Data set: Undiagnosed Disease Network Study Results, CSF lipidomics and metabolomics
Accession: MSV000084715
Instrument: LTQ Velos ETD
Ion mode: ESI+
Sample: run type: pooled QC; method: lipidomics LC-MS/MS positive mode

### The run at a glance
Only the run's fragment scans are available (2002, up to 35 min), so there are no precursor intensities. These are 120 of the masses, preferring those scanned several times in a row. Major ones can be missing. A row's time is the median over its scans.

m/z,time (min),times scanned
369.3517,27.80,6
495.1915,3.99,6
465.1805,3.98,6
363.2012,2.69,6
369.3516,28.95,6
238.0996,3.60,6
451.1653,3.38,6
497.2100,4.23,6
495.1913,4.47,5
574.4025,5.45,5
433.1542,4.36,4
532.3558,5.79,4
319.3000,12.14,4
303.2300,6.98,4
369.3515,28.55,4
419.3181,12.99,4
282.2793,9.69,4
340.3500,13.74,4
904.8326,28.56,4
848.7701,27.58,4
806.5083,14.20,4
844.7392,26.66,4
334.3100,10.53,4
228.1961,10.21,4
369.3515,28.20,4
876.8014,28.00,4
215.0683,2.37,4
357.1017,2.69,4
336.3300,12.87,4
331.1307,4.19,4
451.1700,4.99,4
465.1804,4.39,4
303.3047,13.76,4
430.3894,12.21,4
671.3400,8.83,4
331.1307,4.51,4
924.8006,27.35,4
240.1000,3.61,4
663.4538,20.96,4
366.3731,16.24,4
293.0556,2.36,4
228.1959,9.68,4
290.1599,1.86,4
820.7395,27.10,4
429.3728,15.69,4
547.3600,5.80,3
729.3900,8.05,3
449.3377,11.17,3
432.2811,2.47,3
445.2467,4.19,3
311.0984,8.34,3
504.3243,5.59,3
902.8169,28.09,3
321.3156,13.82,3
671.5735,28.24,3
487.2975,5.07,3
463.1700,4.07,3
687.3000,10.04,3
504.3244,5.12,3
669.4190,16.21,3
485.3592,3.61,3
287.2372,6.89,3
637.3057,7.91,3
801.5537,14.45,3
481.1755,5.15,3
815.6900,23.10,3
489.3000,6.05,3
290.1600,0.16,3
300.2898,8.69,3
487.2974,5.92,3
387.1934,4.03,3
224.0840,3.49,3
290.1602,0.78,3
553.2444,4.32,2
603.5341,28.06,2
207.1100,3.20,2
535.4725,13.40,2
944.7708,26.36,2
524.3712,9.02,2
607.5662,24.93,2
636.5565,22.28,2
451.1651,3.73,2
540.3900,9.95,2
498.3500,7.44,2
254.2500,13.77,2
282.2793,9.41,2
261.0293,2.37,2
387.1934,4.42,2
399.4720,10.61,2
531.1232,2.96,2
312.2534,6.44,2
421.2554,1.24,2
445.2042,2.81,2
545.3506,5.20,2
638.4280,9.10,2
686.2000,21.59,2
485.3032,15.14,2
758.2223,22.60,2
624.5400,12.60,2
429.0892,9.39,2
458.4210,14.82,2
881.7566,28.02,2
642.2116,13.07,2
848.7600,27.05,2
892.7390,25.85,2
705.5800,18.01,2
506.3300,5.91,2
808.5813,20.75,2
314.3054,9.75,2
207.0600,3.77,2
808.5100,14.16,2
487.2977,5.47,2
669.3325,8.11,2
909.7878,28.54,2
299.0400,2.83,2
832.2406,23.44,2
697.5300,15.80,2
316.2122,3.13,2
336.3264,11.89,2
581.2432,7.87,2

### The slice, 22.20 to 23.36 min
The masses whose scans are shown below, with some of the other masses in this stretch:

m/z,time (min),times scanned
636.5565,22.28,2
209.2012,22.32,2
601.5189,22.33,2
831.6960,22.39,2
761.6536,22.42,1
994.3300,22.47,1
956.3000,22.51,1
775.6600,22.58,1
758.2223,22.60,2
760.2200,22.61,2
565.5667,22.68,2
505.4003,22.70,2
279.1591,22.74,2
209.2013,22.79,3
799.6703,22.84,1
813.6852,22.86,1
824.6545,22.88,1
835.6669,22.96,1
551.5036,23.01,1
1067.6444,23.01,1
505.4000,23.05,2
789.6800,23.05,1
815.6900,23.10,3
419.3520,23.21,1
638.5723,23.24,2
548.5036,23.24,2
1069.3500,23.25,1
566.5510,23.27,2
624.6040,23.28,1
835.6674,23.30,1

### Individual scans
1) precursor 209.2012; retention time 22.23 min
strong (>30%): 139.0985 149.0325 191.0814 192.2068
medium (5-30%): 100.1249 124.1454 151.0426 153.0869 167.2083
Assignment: Composition C13H25N2+; not identified further. This scan alone may not settle the call.

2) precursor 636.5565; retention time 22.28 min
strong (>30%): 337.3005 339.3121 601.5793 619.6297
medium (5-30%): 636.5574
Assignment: Likely inorganic or metal-containing ion.

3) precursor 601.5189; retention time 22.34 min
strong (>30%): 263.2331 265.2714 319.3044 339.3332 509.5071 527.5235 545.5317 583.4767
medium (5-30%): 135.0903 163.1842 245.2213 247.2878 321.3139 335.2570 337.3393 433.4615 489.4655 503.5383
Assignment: Tentative composition C39H69O4+.

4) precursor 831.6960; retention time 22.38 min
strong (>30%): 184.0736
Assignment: C47H96N2O7P+; most likely C47H95N2O7P as [M+H]+. No structure assigned.
Peak formulas, by exact mass:
  m/z 184.0736 C5H15NO4P+

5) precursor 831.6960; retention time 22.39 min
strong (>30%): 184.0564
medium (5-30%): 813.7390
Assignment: Tentative composition C47H96N2O7P+. This scan alone may not settle the call.

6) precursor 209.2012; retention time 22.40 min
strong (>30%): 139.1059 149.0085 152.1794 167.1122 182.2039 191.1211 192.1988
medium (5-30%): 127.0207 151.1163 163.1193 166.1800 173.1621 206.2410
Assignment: Composition C13H25N2+; not identified further. This scan alone may not settle the call.

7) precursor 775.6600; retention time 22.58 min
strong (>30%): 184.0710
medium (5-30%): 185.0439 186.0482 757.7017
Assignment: Tentative composition C44H90N2O6P+. The selected precursor is its M+2 isotope peak.

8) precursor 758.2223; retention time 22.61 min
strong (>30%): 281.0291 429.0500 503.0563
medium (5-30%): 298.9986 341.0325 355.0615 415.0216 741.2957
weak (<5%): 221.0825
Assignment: Likely siloxane background ion. This scan alone may not settle the call.

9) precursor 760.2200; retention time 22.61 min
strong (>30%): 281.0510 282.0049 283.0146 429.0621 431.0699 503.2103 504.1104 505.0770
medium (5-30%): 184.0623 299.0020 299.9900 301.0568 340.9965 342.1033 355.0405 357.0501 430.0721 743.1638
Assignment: Likely siloxane background ion. This scan alone may not settle the call.

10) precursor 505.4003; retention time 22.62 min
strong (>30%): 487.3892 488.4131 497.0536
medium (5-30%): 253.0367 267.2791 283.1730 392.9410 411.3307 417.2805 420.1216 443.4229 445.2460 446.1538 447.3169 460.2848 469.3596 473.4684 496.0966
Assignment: Tentative composition C30H53N2O4+. This scan alone may not settle the call.

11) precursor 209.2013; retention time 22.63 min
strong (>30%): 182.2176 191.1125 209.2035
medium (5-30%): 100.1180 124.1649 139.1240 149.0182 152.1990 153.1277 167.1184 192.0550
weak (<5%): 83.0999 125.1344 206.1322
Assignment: Composition C13H25N2+; not identified further. This scan alone may not settle the call.

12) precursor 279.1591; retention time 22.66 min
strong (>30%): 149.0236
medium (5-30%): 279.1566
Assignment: C16H23O4+; most likely C16H22O4 as [M+H]+. No structure assigned. Class: Benzene and substituted derivatives.
Peak formulas, by exact mass:
  m/z 279.1566 C16H23O4+ precursor
  m/z 149.0236 C8H5O3+
Possible structures for C16H22O4 [M+H]+ (probability):
  Dibutyl phthalate, CCCCOC(=O)c1ccccc1C(=O)OCCCC (0.27)
  Octyl hydrogen phthalate, CCCCCCCCOC(=O)c1ccccc1C(=O)O (0.07)
  Diisobutyl phthalate, CC(C)COC(=O)c1ccccc1C(=O)OCC(C)C (0.07)
  other (0.59)

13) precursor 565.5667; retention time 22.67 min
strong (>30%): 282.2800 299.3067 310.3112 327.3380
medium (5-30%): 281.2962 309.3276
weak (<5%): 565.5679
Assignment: Likely N-[2-(hexadecanoylamino)ethyl]octadecanamide, CCCCCCCCCCCCCCCCCC(=O)NCCNC(=O)CCCCCCCCCCCCCCC or a close isomer (C36H72N2O2, [M+H]+). Class: Fatty Acyls.
Peak formulas, by exact mass:
  m/z 565.5679 C36H73N2O2+ precursor
  m/z 327.3380 C20H43N2O+
  m/z 310.3112 C20H40NO+
  m/z 309.3276 C20H41N2+
  m/z 299.3067 C18H39N2O+
  m/z 282.2800 C18H36NO+
  m/z 281.2962 C18H37N2+

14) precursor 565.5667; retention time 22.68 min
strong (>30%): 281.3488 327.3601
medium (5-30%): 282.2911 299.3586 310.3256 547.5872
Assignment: Composition C36H73N2O2+; not identified further. This scan alone may not settle the call. Much of the strong signal is not assigned to this ion.

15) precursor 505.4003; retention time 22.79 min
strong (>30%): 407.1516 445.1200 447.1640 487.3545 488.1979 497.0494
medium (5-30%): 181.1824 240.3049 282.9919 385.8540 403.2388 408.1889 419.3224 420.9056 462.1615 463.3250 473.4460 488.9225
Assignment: Tentative composition C30H53N2O4+. This scan alone may not settle the call.

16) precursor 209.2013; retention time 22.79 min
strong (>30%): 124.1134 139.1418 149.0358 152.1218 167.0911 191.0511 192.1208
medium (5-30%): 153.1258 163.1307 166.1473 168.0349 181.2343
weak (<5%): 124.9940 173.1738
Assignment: Composition C13H25N2+; not identified further. This scan alone may not settle the call.

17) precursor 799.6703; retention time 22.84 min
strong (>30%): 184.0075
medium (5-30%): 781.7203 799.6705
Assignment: Likely the lipid SM 41:2;O2 (C46H91N2O6P, [M+H]+). This scan alone may not settle the call.

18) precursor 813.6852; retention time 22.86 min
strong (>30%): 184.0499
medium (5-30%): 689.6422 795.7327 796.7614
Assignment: Tentatively the lipid SM 42:2;O2 (C47H93N2O6P, [M+H]+).

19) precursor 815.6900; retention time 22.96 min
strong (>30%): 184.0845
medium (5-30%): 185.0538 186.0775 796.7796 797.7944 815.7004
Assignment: Tentative composition C47H94N2O6P+. The selected precursor is its M+2 isotope peak.

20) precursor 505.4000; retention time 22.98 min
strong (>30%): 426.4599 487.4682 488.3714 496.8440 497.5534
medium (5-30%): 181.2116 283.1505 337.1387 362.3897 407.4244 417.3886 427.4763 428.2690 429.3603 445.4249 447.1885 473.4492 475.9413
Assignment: Tentative composition C30H53N2O4+. This scan alone may not settle the call.

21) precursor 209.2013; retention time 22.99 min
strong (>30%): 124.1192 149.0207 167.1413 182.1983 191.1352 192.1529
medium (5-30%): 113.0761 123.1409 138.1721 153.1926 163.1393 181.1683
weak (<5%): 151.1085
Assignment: Composition C13H25N2+; not identified further. This scan alone may not settle the call.

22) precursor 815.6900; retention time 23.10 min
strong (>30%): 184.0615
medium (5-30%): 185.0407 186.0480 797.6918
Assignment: Tentative composition C47H94N2O6P+. The selected precursor is its M+2 isotope peak.

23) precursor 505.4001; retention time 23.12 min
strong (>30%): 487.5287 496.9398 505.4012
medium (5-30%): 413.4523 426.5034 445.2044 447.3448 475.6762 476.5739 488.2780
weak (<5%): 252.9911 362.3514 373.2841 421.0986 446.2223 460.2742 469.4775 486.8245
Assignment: Tentative composition C30H53N2O4+. This scan alone may not settle the call.

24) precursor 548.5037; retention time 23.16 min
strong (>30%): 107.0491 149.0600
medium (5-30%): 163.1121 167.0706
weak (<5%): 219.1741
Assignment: Composition C35H66NO3+; not identified further. Class: Fatty Acyls.
Peak formulas, by exact mass:
  m/z 219.1741 C15H23O+
  m/z 167.0706 C9H11O3+
  m/z 163.1121 C11H15O+
  m/z 149.0600 C9H9O2+
  m/z 107.0491 C7H7O+

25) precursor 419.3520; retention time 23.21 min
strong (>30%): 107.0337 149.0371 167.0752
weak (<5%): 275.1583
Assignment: Tentative composition C27H47O3+. This scan alone may not settle the call. Much of the strong signal is not assigned to this ion.

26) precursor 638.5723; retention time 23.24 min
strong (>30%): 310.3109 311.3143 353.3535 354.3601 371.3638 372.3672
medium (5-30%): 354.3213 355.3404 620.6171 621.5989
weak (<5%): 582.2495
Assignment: Tentative composition C39H76NO5+.

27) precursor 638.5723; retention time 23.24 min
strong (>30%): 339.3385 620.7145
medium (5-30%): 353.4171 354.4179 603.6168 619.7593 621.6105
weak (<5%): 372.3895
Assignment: Tentative composition C39H76NO5+. This scan alone may not settle the call. Much of the strong signal is not assigned to this ion.

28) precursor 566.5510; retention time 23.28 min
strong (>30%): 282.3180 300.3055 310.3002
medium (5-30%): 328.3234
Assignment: Tentative composition C36H72NO3+.

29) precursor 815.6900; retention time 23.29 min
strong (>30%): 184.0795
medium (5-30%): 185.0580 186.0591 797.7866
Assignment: Tentative composition C47H94N2O6P+. The selected precursor is its M+2 isotope peak.

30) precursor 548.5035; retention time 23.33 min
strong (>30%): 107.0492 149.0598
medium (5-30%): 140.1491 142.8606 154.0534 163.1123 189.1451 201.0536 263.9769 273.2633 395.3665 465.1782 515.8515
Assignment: Likely Irganox 1076, CCCCCCCCCCCCCCCCCCOC(=O)CCc1cc(C(C)(C)C)c(O)c(C(C)(C)C)c1 or a close isomer (C35H62O3, [M+NH4]+). Class: Fatty Acyls.
Peak formulas, by exact mass:
  m/z 163.1123 C11H15O+
  m/z 149.0598 C9H9O2+
  m/z 107.0492 C7H7O+

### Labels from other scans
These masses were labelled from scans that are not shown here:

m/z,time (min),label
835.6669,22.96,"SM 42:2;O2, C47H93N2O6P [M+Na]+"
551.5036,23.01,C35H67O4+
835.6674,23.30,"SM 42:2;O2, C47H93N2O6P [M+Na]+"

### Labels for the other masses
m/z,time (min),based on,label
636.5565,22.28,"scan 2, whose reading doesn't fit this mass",unknown
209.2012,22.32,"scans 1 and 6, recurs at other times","probably C13H25N2+ (perhaps background, or a peak's tail)"
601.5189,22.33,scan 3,tentatively C39H69O4+
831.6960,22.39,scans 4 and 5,probably C47H95N2O7P [M+H]+
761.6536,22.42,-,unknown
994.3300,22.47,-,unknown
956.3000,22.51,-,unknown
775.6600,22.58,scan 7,perhaps an isotope peak of C44H90N2O6P+
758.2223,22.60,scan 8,probably a siloxane background ion
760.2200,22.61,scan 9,probably a siloxane background ion
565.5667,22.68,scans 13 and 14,"likely N-[2-(hexadecanoylamino)ethyl]octadecanamide or an isomer, C36H72N2O2 [M+H]+, usually a lab contaminant"
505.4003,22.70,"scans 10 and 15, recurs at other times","tentatively C30H53N2O4+ (perhaps background, or a peak's tail)"
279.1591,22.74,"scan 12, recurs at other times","probably C16H22O4 [M+H]+ (perhaps background, or a peak's tail)"
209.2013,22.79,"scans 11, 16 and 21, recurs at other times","probably C13H25N2+ (perhaps background, or a peak's tail)"
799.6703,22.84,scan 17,"likely SM 41:2;O2, C46H91N2O6P [M+H]+"
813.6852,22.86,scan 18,"tentatively SM 42:2;O2, C47H93N2O6P [M+H]+"
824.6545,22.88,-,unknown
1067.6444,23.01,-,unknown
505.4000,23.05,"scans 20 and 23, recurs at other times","tentatively C30H53N2O4+ (perhaps background, or a peak's tail)"
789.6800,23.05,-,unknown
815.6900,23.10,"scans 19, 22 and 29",perhaps an isotope peak of C47H94N2O6P+
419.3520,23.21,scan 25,tentatively C27H47O3+ (the spectrum may be mixed)
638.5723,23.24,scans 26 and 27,tentatively C39H76NO5+
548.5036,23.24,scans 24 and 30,"likely Irganox 1076 or an isomer, C35H62O3 [M+NH4]+, usually a lab contaminant"
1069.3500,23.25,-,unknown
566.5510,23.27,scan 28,tentatively C36H72NO3+
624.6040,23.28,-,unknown